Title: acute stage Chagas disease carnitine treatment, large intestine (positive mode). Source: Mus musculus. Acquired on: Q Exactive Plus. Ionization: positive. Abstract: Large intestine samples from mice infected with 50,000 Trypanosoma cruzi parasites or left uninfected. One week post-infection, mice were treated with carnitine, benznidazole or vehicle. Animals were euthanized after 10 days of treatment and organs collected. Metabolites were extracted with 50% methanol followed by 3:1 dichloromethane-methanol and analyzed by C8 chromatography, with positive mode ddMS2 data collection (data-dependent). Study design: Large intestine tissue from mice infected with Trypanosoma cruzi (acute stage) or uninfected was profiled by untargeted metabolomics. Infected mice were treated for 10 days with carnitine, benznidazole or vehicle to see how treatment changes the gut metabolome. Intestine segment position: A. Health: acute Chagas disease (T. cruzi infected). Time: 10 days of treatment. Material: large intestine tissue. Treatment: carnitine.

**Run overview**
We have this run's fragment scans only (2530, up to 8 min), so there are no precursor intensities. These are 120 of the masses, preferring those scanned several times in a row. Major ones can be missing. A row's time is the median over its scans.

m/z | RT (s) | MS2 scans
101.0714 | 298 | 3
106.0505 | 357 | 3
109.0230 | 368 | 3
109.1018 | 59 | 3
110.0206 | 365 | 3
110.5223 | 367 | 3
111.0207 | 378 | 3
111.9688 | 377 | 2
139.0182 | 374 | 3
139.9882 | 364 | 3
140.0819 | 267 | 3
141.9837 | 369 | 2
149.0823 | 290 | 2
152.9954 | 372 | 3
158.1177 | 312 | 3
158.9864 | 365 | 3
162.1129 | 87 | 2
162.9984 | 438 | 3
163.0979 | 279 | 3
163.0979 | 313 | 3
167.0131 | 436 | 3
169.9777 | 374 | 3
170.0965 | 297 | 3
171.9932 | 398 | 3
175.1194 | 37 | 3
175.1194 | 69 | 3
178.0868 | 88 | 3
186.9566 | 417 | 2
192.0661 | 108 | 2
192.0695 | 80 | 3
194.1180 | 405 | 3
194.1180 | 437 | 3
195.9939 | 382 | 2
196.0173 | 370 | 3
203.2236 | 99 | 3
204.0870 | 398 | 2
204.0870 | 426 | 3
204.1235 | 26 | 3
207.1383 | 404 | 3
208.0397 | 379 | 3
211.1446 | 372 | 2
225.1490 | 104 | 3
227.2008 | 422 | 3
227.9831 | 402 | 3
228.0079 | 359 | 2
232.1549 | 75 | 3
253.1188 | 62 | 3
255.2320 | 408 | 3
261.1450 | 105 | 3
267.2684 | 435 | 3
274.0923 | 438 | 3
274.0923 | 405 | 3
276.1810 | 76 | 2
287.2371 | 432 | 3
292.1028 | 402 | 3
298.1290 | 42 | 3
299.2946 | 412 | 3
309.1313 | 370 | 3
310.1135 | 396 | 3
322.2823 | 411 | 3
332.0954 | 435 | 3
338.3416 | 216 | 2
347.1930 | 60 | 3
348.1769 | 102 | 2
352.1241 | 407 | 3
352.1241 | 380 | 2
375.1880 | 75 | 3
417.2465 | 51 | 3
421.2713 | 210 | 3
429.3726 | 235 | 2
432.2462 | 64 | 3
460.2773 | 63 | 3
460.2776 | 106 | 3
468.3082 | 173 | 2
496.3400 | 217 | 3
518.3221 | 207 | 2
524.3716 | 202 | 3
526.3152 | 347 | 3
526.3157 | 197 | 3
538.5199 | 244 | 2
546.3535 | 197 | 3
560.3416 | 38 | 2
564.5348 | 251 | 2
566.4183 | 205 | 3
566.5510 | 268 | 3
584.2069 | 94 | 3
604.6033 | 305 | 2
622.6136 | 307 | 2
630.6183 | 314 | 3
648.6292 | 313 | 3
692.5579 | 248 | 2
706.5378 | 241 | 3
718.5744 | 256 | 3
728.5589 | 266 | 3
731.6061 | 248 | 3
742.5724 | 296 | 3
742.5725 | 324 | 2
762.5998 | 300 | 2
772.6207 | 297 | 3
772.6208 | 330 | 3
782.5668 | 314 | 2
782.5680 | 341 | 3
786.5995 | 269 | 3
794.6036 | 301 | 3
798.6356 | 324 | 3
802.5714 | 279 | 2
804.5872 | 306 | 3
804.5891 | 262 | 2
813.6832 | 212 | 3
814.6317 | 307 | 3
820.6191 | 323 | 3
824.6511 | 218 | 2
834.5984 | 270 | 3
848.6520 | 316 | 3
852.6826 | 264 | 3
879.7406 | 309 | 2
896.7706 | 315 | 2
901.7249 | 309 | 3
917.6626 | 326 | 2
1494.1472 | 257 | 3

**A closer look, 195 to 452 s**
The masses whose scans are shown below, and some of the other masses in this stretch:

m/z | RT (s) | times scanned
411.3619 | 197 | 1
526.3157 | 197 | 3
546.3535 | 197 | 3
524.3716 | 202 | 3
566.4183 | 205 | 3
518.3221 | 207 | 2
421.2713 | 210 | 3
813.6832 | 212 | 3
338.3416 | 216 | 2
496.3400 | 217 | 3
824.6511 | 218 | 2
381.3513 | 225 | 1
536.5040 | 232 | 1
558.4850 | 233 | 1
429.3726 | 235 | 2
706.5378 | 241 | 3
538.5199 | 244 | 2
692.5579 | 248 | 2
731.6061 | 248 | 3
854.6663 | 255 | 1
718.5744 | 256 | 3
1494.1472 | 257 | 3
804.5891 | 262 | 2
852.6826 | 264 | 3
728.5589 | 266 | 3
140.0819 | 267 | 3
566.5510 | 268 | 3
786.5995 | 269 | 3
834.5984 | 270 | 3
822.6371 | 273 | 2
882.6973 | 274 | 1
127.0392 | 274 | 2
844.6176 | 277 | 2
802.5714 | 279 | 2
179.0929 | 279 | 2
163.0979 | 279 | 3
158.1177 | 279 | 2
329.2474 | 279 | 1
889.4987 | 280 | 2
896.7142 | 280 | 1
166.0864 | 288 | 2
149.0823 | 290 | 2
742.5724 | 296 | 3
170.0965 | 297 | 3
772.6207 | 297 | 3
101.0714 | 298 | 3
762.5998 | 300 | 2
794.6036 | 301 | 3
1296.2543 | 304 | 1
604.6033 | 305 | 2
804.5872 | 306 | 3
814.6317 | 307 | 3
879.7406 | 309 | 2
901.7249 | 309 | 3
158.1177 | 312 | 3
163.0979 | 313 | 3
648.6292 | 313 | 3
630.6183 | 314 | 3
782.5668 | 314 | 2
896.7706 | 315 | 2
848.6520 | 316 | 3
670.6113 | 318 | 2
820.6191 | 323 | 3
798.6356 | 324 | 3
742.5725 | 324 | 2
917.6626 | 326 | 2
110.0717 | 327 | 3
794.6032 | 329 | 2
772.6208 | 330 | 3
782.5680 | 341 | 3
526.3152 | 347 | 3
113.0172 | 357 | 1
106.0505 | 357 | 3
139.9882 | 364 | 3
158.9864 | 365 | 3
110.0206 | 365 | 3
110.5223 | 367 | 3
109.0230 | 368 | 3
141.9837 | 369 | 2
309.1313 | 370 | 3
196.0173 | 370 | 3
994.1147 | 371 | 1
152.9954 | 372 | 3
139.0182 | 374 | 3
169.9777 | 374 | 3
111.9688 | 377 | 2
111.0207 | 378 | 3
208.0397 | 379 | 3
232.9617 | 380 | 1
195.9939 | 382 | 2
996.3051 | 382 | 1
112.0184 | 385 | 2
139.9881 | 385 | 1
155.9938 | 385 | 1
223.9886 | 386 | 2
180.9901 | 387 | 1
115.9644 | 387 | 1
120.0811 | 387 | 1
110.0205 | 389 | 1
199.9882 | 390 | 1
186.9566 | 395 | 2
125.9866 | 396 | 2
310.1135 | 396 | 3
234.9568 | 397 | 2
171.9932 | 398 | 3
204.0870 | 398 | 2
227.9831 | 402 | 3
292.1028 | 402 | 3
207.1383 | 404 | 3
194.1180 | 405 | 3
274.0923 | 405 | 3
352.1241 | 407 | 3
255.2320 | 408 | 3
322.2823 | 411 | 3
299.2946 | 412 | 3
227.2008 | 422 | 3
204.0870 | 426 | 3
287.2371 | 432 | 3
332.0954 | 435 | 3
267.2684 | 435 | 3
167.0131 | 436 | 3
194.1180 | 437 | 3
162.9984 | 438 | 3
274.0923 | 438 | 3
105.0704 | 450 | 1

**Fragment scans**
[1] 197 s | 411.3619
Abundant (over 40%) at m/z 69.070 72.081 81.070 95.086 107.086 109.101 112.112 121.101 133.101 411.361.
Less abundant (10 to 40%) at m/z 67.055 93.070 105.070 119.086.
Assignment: By mass alone: 133.101 C10H13+, 121.101 C9H13+, 119.086 C9H11+, 112.112 C7H14N+, 109.101 C8H13+, 107.086 C8H11+, 105.070 C8H9+, 95.086 C7H11+, 93.070 C7H9+, 81.070 C6H9+, 72.081 C4H10N+, 69.070 C5H9+, 67.055 C5H7+. No formula scored well. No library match.

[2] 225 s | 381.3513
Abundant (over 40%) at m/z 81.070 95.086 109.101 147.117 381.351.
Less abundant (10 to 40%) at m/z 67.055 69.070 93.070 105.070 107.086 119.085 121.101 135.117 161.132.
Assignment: Ion C28H45+, likely [M+H-H2O]+ of C28H46O; structure open. Confidence 0.72.
Candidates for C28H46O [M+H-H2O]+, with the chance of each: 0.12 24-Methylenecholesterol, C=C(CCC(C)C1CCC2C3CC=C4CC(O)CCC4(C)C3CCC12C)C(C)C; 0.88 something else
Fragment ions: m/z 67.055 C5H7+; m/z 69.070 C5H9+; m/z 81.070 C6H9+; m/z 93.070 C7H9+; m/z 95.086 C7H11+; m/z 105.070 C8H9+; m/z 107.086 C8H11+; m/z 109.101 C8H13+; m/z 119.085 C9H11+; m/z 121.101 C9H13+; m/z 135.117 C10H15+; m/z 147.117 C11H15+; m/z 161.132 C12H17+; m/z 381.351 C28H45+ (precursor)

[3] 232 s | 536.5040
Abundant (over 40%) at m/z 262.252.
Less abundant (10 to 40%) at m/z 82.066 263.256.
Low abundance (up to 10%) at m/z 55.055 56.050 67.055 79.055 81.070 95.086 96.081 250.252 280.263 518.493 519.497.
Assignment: Tentatively the lipid Cer 34:2;O2 (C34H65NO3, [M+H]+). Confidence 0.51.
Fragment ions: m/z 55.055 C4H7+; m/z 56.050 C3H6N+; m/z 67.055 C5H7+; m/z 79.055 C6H7+; m/z 81.070 C6H9+; m/z 82.066 C5H8N+; m/z 95.086 C7H11+; m/z 96.081 C6H10N+; m/z 250.252 C17H32N+; m/z 262.252 C18H32N+; m/z 280.263 C18H34NO+; m/z 518.493 C34H64NO2+

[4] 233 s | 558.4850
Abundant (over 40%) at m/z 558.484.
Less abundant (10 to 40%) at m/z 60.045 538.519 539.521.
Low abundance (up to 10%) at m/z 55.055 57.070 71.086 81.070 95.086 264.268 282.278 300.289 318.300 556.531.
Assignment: Elutes with scan 3, and together they fit one molecule, C34H65NO3, as [M+H]+ there and [M+Na]+ here. Lipid Cer 34:2;O2 (C34H65NO3, [M+Na]+); chains and positions are not fixed. This ion alone may not settle the call. Confidence 0.93.
Fragment ions: m/z 55.055 C4H7+; m/z 57.070 C4H9+; m/z 60.045 C2H6NO+; m/z 71.086 C5H11+; m/z 81.070 C6H9+; m/z 95.086 C7H11+; m/z 300.289 C18H38NO2+; m/z 318.300 C18H40NO3+; m/z 558.484 C34H65NNaO3+ (precursor)

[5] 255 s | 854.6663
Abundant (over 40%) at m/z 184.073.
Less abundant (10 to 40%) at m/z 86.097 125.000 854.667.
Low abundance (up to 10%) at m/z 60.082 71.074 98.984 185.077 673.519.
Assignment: Ion formula probably C49H93NO8P+.
Fragment ions: m/z 60.082 C3H10N+; m/z 86.097 C5H12N+; m/z 125.000 C2H6O4P+; m/z 184.073 C5H15NO4P+; m/z 854.667 C49H93NO8P+ (precursor)

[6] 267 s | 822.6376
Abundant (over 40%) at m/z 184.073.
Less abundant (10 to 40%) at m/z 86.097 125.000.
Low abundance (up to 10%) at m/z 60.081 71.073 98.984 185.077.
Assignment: ether phosphatidylcholine; PC O-40:5; C48H88NO7P; [M+H]+. Sum composition; the individual chains are not resolved.
Fragment ions: m/z 60.081 C3H10N+; m/z 86.097 C5H12N+; m/z 125.000 C2H6O4P+; m/z 184.073 C5H15NO4P+

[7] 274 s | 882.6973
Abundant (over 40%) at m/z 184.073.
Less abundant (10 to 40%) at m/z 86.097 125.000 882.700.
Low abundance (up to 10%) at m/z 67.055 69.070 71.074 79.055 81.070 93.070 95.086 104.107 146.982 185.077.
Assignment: Ion formula probably C51H97NO8P+.
Fragment ions: m/z 67.055 C5H7+; m/z 81.070 C6H9+; m/z 86.097 C5H12N+; m/z 104.107 C5H14NO+; m/z 125.000 C2H6O4P+; m/z 184.073 C5H15NO4P+; m/z 882.700 C51H97NO8P+ (precursor)

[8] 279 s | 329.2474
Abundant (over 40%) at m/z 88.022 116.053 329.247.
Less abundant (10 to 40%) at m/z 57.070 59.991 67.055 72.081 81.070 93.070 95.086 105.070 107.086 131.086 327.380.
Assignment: By mass alone: 131.086 C10H11+, 107.086 C8H11+, 105.070 C8H9+, 95.086 C7H11+, 93.070 C7H9+, 81.070 C6H9+, 72.081 C4H10N+, 67.055 C5H7+, 57.070 C4H9+. No formula scored well. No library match.

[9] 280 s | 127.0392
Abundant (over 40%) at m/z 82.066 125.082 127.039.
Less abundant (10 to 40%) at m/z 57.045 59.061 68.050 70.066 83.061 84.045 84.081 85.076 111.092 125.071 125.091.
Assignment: By mass alone: 57.045 C2H5N2+. No formula scored well. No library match.

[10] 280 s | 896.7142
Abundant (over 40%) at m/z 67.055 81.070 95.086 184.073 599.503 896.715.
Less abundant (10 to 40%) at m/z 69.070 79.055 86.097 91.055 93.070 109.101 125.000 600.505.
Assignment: By mass alone: 109.101 C8H13+, 95.086 C7H11+, 93.070 C7H9+, 91.055 C7H7+, 86.097 C5H12N+, 81.070 C6H9+, 79.055 C6H7+, 69.070 C5H9+, 67.055 C5H7+. Possible markers: 91.055 (benzyl or tropylium). No formula scored well. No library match.

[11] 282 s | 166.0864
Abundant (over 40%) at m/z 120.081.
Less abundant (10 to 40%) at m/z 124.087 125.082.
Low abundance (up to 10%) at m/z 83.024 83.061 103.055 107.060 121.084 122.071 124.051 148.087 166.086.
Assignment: Likely Phenylalanine, NC(Cc1ccccc1)C(=O)O (C9H11NO2, [M+H]+). Confidence 0.88. Likely class: Carboxylic acids and derivatives.
Candidates for C9H11NO2 [M+H]+, with the chance of each: 0.88 Phenylalanine, NC(Cc1ccccc1)C(=O)O; 0.12 something else
Fragment ions: m/z 103.055 C8H7+; m/z 120.081 C8H10N+ phenylalanine immonium; m/z 166.086 C9H12NO2+ (precursor)

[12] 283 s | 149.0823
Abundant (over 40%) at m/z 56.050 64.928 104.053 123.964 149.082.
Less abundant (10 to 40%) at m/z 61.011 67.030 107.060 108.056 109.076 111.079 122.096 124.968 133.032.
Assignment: Ion formula probably C7H9N4+.

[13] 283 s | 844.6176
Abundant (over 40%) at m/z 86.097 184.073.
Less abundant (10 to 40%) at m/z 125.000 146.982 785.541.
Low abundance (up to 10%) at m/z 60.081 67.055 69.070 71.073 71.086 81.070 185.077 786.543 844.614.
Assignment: This mass peaks at the same time as that of scan 6, and together they fit one molecule, C48H88NO7P, as [M+H]+ there and [M+Na]+ here. Without that clue: By mass alone: 86.097 C5H12N+, 81.070 C6H9+, 71.086 C5H11+, 69.070 C5H9+, 67.055 C5H7+, 60.081 C3H10N+. No formula scored well. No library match.

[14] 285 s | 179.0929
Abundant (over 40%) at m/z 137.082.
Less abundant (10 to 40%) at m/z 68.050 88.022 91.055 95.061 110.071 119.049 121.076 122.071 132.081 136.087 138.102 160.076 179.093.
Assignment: Ion formula probably C8H11N4O+. Confidence 0.76.
Fragment ions: m/z 68.050 C4H6N+; m/z 95.061 C5H7N2+; m/z 110.071 C5H8N3+; m/z 121.076 C7H9N2+; m/z 122.071 C6H8N3+; m/z 136.087 C7H10N3+; m/z 137.082 C6H9N4+; m/z 160.076 C8H8N4+•; m/z 179.093 C8H11N4O+ (precursor)

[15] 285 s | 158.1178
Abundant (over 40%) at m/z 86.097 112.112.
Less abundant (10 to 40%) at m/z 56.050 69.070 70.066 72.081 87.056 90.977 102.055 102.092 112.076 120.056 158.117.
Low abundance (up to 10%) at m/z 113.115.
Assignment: Ion C8H16NO2+, likely [M+H]+ of C8H15NO2; structure open. Confidence 0.85.
Candidates for C8H15NO2 [M+H]+, with the chance of each: 0.13 2-(ethenylamino)-4-methylpentanoic acid, C=CNC(CC(C)C)C(=O)O; 0.04 2-methyl-4-(2-methylpropyl)-1,3-oxazolidin-5-one, CC(C)CC1NC(C)OC1=O; 0.83 something else
Fragment ions: m/z 56.050 C3H6N+; m/z 69.070 C5H9+; m/z 70.066 C4H8N+; m/z 72.081 C4H10N+; m/z 86.097 C5H12N+; m/z 102.055 C4H8NO2+; m/z 102.092 C5H12NO+; m/z 112.076 C6H10NO+; m/z 112.112 C7H14N+; m/z 158.117 C8H16NO2+ (precursor)

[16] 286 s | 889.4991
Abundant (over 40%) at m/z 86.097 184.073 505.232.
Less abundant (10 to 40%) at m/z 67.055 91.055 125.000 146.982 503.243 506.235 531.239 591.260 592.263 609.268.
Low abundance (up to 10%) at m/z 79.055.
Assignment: By mass alone: 91.055 C7H7+, 86.097 C5H12N+, 79.055 C6H7+, 67.055 C5H7+. No formula scored well. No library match.

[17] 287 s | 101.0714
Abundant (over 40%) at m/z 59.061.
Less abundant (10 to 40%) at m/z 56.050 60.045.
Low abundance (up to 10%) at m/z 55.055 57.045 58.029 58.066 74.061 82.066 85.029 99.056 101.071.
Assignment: Ion C4H9N2O+, likely [M+H]+ of C4H8N2O; structure open. Confidence 0.82.
Fragment ions: m/z 56.050 C3H6N+; m/z 58.066 C3H8N+; m/z 59.061 C2H7N2+; m/z 60.045 C2H6NO+; m/z 74.061 C3H8NO+; m/z 101.071 C4H9N2O+ (precursor)

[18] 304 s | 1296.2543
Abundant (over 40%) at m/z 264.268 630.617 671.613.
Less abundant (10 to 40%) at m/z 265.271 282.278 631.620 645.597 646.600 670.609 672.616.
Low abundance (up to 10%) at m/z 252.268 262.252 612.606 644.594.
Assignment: Composition C84H163N2O6+; not identified further. Much of the strong signal is not assigned to this ion.

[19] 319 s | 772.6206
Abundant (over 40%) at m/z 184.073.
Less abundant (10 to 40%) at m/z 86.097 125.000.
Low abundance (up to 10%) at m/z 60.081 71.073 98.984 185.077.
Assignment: Lipid: PC O-36:2 (C44H86NO7P, [M+H]+).
Fragment ions: m/z 60.081 C3H10N+; m/z 86.097 C5H12N+; m/z 125.000 C2H6O4P+; m/z 184.073 C5H15NO4P+

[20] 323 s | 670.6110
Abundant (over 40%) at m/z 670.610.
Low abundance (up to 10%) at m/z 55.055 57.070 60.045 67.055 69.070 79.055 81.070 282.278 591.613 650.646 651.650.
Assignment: Lipid Cer 42:2;O2 (C42H81NO3, [M+Na]+); chains and positions are not fixed. This ion alone may not settle the call. Confidence 0.92.
Fragment ions: m/z 55.055 C4H7+; m/z 57.070 C4H9+; m/z 60.045 C2H6NO+; m/z 67.055 C5H7+; m/z 69.070 C5H9+; m/z 79.055 C6H7+; m/z 81.070 C6H9+; m/z 670.610 C42H81NNaO3+ (precursor)

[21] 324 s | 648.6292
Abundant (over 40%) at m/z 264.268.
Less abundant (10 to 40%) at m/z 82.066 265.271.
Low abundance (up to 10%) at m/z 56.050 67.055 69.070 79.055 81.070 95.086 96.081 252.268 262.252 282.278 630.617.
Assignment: Comes out with scan 20, and together they fit one molecule, C42H81NO3, as [M+Na]+ there and [M+H]+ here. Cer 18:1;O2/24:1, C42H81NO3, [M+H]+; ceramide by its class-specific fragments.
Fragment ions: m/z 56.050 C3H6N+; m/z 67.055 C5H7+; m/z 69.070 C5H9+; m/z 79.055 C6H7+; m/z 81.070 C6H9+; m/z 82.066 C5H8N+; m/z 95.086 C7H11+; m/z 96.081 C6H10N+; m/z 252.268 C17H34N+; m/z 262.252 C18H32N+; m/z 264.268 C18H34N+; m/z 282.278 C18H36NO+; m/z 630.617 C42H80NO2+

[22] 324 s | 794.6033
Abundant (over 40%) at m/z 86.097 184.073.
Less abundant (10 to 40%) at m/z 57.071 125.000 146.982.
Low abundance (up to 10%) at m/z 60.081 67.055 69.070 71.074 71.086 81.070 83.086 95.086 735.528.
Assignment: Elutes with scan 19, and together they fit one molecule, C44H86NO7P, as [M+H]+ there and [M+Na]+ here. The ion is then C44H86NNaO7P+.
Fragment ions: m/z 57.071 C4H9+; m/z 60.081 C3H10N+; m/z 67.055 C5H7+; m/z 69.070 C5H9+; m/z 71.086 C5H11+; m/z 81.070 C6H9+; m/z 83.086 C6H11+; m/z 86.097 C5H12N+; m/z 95.086 C7H11+; m/z 146.982 C2H5NaO4P+; m/z 735.528 C41H77NaO7P+

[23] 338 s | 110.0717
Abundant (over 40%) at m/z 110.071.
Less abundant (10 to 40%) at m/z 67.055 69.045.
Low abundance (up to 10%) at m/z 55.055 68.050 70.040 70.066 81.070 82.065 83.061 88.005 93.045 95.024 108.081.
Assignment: Composition C5H8N3+; not identified further.

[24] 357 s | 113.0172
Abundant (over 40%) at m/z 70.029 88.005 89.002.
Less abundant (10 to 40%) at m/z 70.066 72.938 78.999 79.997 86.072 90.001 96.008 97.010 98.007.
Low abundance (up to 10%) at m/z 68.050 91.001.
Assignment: No formula scored well. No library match.

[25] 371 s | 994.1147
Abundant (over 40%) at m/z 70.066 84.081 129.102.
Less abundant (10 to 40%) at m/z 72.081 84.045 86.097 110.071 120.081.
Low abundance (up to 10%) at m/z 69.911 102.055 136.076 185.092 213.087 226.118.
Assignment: By mass alone: 120.081 C8H10N+, 110.071 C5H8N3+, 102.055 C4H8NO2+, 86.097 C5H12N+, 84.081 C5H10N+, 84.045 C4H6NO+, 72.081 C4H10N+, 70.066 C4H8N+. Possible markers: 86.097 (leucine or isoleucine immonium), 84.081 (lysine or pipecolate immonium), 84.045 (glutamate or glutamine fragment). No formula scored well. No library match.

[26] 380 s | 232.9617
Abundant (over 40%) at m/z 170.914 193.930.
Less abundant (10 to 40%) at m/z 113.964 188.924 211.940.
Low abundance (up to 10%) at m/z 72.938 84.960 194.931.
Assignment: Likely inorganic or metal-containing ion. Confidence 0.80.

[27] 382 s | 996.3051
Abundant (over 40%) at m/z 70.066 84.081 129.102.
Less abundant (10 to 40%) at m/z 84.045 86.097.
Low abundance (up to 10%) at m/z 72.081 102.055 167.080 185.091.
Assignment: By mass alone: 86.097 C5H12N+, 84.081 C5H10N+, 84.045 C4H6NO+, 70.066 C4H8N+. Possible markers: 86.097 (leucine or isoleucine immonium), 84.081 (lysine or pipecolate immonium), 84.045 (glutamate or glutamine fragment). No formula scored well. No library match.

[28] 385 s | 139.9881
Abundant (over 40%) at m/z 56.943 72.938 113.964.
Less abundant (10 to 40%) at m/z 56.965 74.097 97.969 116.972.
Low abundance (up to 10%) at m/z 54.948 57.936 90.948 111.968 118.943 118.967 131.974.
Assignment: Likely inorganic or metal-containing ion. Confidence 0.80.

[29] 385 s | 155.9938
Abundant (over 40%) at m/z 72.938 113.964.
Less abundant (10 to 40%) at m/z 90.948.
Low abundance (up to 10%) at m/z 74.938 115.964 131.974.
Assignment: Likely inorganic or metal-containing ion. Confidence 0.80.

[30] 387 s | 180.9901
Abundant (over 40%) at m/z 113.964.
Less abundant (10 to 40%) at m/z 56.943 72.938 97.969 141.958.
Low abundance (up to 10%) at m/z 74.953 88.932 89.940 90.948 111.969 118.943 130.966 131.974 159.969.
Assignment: Likely inorganic or metal-containing ion. Confidence 0.80.

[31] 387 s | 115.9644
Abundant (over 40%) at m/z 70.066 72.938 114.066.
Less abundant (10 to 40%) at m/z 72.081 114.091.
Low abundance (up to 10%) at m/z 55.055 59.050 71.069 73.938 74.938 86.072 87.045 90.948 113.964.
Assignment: Likely inorganic or metal-containing ion. This scan alone may not settle the call. Confidence 0.77.

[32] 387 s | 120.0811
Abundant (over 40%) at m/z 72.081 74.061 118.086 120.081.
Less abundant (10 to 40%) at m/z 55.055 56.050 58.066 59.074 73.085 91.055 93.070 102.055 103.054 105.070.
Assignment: Composition C8H10N+; not identified further.

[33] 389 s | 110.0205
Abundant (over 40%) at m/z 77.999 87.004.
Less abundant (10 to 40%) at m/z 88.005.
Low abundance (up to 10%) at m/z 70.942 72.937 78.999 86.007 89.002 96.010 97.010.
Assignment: Likely inorganic or metal-containing ion. This scan alone may not settle the call. Confidence 0.89.

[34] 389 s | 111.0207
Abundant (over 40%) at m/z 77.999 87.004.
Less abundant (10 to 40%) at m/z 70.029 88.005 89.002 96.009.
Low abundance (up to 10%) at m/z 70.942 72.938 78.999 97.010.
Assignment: By mass alone: 96.009 C4H2NO2+. No formula scored well. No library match.

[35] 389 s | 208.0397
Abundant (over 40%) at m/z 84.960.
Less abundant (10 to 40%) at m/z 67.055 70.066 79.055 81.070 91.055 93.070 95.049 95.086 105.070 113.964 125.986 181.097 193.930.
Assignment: Likely inorganic or metal-containing ion. This scan alone may not settle the call. Confidence 0.78.

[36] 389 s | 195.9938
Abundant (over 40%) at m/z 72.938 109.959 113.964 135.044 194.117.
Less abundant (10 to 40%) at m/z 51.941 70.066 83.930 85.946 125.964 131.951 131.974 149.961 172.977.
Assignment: Likely inorganic or metal-containing ion. Confidence 0.80.

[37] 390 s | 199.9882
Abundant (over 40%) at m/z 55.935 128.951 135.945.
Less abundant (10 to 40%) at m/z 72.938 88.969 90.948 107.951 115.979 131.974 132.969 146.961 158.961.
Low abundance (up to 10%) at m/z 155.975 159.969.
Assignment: Likely inorganic or metal-containing ion. Confidence 0.80.

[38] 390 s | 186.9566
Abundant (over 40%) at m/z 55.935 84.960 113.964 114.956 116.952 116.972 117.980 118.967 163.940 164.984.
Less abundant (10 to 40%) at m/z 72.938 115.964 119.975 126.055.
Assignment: Likely inorganic or metal-containing ion. Confidence 0.80.

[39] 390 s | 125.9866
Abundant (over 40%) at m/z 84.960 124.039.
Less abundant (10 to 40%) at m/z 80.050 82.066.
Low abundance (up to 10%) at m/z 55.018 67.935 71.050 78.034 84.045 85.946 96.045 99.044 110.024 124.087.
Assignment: No formula scored well. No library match.

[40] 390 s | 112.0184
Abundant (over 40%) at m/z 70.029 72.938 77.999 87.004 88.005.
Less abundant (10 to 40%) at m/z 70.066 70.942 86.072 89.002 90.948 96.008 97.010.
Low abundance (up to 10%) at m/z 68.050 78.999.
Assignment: No formula scored well. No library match.

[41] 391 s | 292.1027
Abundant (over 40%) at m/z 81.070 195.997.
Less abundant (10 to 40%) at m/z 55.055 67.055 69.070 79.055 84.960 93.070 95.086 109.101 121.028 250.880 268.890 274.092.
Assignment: Composition C11H18NO8+; not identified further. This scan alone may not settle the call. Confidence 0.94.
Candidates, with the chance of each: 0.11 5-N-Acetyl-2-deoxy-2,3-didehydro-neuraminic acid, CC(=O)NC1C(O)C=C(C(=O)O)OC1C(O)C(O)CO as [M+H]+; 0.03 N-acetylneuraminate, CC(=O)NC1C(O)CC(O)(C(=O)O)OC1C(O)C(O)CO as [M+H-H2O]+; 0.86 something else
Fragment ions: m/z 55.055 C4H7+; m/z 67.055 C5H7+; m/z 69.070 C5H9+; m/z 79.055 C6H7+; m/z 81.070 C6H9+; m/z 93.070 C7H9+; m/z 95.086 C7H11+; m/z 109.101 C8H13+; m/z 121.028 C7H5O2+; m/z 274.092 C11H16NO7+

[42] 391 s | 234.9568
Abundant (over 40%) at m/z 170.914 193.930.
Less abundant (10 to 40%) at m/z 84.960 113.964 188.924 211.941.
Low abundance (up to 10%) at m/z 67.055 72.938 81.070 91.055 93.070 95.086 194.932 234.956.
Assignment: Likely inorganic or metal-containing ion. Confidence 0.80.

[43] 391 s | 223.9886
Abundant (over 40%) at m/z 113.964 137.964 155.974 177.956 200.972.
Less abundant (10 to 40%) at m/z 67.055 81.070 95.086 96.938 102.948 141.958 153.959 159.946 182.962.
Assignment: Likely inorganic or metal-containing ion. This scan alone may not settle the call. Confidence 0.78.

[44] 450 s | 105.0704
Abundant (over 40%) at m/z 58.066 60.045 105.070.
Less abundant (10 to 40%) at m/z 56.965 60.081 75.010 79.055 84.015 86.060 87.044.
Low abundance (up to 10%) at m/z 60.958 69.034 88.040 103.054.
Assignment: Ion formula probably C8H9+. Possibly formed in the source. Much of the strong signal is not assigned to this ion.

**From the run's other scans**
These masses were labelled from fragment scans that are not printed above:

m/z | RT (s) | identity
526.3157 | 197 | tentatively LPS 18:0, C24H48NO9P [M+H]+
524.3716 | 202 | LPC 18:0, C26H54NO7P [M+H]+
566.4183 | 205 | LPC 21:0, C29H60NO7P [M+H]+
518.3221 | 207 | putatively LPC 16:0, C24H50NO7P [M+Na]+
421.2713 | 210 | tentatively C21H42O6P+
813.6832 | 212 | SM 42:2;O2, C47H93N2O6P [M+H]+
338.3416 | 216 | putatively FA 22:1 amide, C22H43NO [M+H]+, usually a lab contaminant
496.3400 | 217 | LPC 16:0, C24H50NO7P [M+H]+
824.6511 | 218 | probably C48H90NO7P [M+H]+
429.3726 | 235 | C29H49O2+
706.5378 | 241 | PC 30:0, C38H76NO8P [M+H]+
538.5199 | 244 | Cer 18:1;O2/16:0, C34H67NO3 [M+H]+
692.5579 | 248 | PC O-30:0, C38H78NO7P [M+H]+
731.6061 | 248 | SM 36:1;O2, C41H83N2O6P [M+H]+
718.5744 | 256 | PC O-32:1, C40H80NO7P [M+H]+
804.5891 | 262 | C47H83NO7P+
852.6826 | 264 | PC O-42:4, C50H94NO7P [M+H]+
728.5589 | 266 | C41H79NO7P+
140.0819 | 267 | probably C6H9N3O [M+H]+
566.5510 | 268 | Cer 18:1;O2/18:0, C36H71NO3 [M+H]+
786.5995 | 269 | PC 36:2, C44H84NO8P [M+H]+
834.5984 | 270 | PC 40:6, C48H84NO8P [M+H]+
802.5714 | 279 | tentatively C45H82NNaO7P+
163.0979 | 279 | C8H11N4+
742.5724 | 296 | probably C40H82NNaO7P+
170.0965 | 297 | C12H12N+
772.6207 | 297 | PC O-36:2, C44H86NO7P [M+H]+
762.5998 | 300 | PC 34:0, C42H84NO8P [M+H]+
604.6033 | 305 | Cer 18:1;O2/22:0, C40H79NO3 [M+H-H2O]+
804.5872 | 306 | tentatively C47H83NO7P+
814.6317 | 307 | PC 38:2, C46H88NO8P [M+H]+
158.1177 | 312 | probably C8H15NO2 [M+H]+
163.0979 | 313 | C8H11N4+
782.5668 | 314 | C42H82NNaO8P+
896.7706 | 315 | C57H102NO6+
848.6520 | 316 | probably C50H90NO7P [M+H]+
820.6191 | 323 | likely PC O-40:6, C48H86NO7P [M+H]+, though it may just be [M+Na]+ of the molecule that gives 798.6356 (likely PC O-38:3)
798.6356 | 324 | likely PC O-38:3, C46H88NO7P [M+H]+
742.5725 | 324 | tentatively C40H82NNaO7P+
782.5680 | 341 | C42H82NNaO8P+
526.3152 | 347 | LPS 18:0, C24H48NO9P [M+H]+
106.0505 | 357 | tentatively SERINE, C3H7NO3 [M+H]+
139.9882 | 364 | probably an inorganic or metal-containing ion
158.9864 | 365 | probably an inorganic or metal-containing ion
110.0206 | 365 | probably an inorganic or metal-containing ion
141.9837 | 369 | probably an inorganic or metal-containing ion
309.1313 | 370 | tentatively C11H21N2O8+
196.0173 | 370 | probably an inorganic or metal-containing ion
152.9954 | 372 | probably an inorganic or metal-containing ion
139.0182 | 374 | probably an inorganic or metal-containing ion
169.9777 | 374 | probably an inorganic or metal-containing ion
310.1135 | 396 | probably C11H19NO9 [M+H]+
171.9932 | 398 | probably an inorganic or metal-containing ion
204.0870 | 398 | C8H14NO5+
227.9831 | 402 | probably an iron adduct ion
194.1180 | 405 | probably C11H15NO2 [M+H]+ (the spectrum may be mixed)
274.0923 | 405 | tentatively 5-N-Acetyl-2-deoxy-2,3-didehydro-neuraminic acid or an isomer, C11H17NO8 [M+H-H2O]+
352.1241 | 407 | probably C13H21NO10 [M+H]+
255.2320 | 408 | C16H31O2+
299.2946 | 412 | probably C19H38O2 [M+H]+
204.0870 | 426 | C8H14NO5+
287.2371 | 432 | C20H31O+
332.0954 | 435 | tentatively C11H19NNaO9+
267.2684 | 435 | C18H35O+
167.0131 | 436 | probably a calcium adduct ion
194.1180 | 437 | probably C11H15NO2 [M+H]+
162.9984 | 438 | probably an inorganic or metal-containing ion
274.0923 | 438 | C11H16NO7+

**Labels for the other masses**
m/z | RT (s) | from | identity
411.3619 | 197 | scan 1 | no label
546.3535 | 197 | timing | probably [M+Na]+ of the molecule that gives 524.3716 (LPC 18:0)
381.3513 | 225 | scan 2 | probably C28H46O [M+H-H2O]+
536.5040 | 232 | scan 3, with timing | probably [M+H]+ of the molecule that gives 558.4850 (likely Cer 34:2;O2)
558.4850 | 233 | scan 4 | likely Cer 34:2;O2, C34H65NO3 [M+Na]+
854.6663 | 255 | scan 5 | tentatively C49H93NO8P+
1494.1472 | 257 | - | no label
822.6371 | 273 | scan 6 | PC O-40:5, C48H88NO7P [M+H]+
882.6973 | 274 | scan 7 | tentatively C51H97NO8P+
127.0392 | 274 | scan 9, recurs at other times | no label (perhaps background, or a peak's tail)
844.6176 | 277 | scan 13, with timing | probably [M+Na]+ of the molecule that gives 822.6371 (PC O-40:5)
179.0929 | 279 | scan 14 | tentatively C8H11N4O+
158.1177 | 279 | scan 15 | probably C8H15NO2 [M+H]+
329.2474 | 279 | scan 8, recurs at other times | no label (perhaps background, or a peak's tail)
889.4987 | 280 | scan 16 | no label
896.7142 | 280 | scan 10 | no label
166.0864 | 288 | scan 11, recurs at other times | likely Phenylalanine, C9H11NO2 [M+H]+ (perhaps background, or a peak's tail)
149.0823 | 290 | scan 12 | tentatively C7H9N4+
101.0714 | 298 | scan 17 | probably C4H8N2O [M+H]+
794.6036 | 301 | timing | probably [M+Na]+ of the molecule that gives 772.6207 (PC O-36:2)
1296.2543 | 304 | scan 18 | probably C84H163N2O6+ (the spectrum may be mixed)
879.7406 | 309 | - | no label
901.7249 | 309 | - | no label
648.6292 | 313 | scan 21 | Cer 18:1;O2/24:1, C42H81NO3 [M+H]+
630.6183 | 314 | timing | probably [M+H-H2O]+ of the molecule that gives 648.6292 (Cer 18:1;O2/24:1)
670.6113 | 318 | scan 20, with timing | probably [M+Na]+ of the molecule that gives 648.6292 (Cer 18:1;O2/24:1)
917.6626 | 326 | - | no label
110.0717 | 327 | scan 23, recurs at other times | probably C5H8N3+ (perhaps background, or a peak's tail)
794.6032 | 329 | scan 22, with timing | probably [M+Na]+ of the molecule that gives 772.6208 (PC O-36:2)
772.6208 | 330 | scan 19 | PC O-36:2, C44H86NO7P [M+H]+
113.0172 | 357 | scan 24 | no label
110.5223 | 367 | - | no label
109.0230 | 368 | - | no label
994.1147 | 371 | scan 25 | no label
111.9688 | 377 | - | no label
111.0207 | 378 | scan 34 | no label
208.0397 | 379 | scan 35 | probably an inorganic or metal-containing ion
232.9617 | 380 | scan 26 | probably an inorganic or metal-containing ion
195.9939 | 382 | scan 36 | probably an inorganic or metal-containing ion
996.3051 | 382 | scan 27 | no label
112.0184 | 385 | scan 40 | no label
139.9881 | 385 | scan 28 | probably an inorganic or metal-containing ion
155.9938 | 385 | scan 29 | probably an inorganic or metal-containing ion
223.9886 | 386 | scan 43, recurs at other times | probably an inorganic or metal-containing ion (perhaps background, or a peak's tail)
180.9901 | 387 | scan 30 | probably an inorganic or metal-containing ion
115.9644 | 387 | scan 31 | probably an inorganic or metal-containing ion
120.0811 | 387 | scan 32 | probably C8H10N+
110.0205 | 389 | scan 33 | probably an inorganic or metal-containing ion
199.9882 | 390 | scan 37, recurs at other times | probably an inorganic or metal-containing ion (perhaps background, or a peak's tail)
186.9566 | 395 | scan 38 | probably an inorganic or metal-containing ion
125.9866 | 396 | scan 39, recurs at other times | no label (perhaps background, or a peak's tail)
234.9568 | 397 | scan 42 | probably an inorganic or metal-containing ion
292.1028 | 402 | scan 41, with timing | probably [M+H]+ of the molecule that gives 274.0923 (C11H17NO8)
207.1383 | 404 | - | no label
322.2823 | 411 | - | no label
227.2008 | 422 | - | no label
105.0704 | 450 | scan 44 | tentatively C8H9+ (the spectrum may be mixed)

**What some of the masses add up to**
- At 202 s, 2 masses probably come from one molecule, LPC 18:0 (C26H54NO7P): 524.3716 [M+H]+ and 546.3535 [M+Na]+.
- At 233 s, 2 masses probably come from one molecule, likely Cer 34:2;O2 (C34H65NO3): 558.4850 [M+Na]+ and 536.5040 [M+H]+.
- At 273 s, 2 masses probably come from one molecule, PC O-40:5 (C48H88NO7P): 822.6371 [M+H]+ and 844.6176 [M+Na]+.
- At 297 s, 2 masses probably come from one molecule, PC O-36:2 (C44H86NO7P): 772.6207 [M+H]+ and 794.6036 [M+Na]+.
- At 313 s, 3 masses probably come from one molecule, Cer 18:1;O2/24:1 (C42H81NO3): 648.6292 [M+H]+, 670.6113 [M+Na]+ and 630.6183 [M+H-H2O]+.
- At 330 s, 2 masses probably come from one molecule, PC O-36:2 (C44H86NO7P): 772.6208 [M+H]+ and 794.6032 [M+Na]+.
- At 405 s, 2 masses probably come from one molecule, tentatively 5-N-Acetyl-2-deoxy-2,3-didehydro-neuraminic acid or an isomer (C11H17NO8): 274.0923 [M+H-H2O]+ and 292.1028 [M+H]+.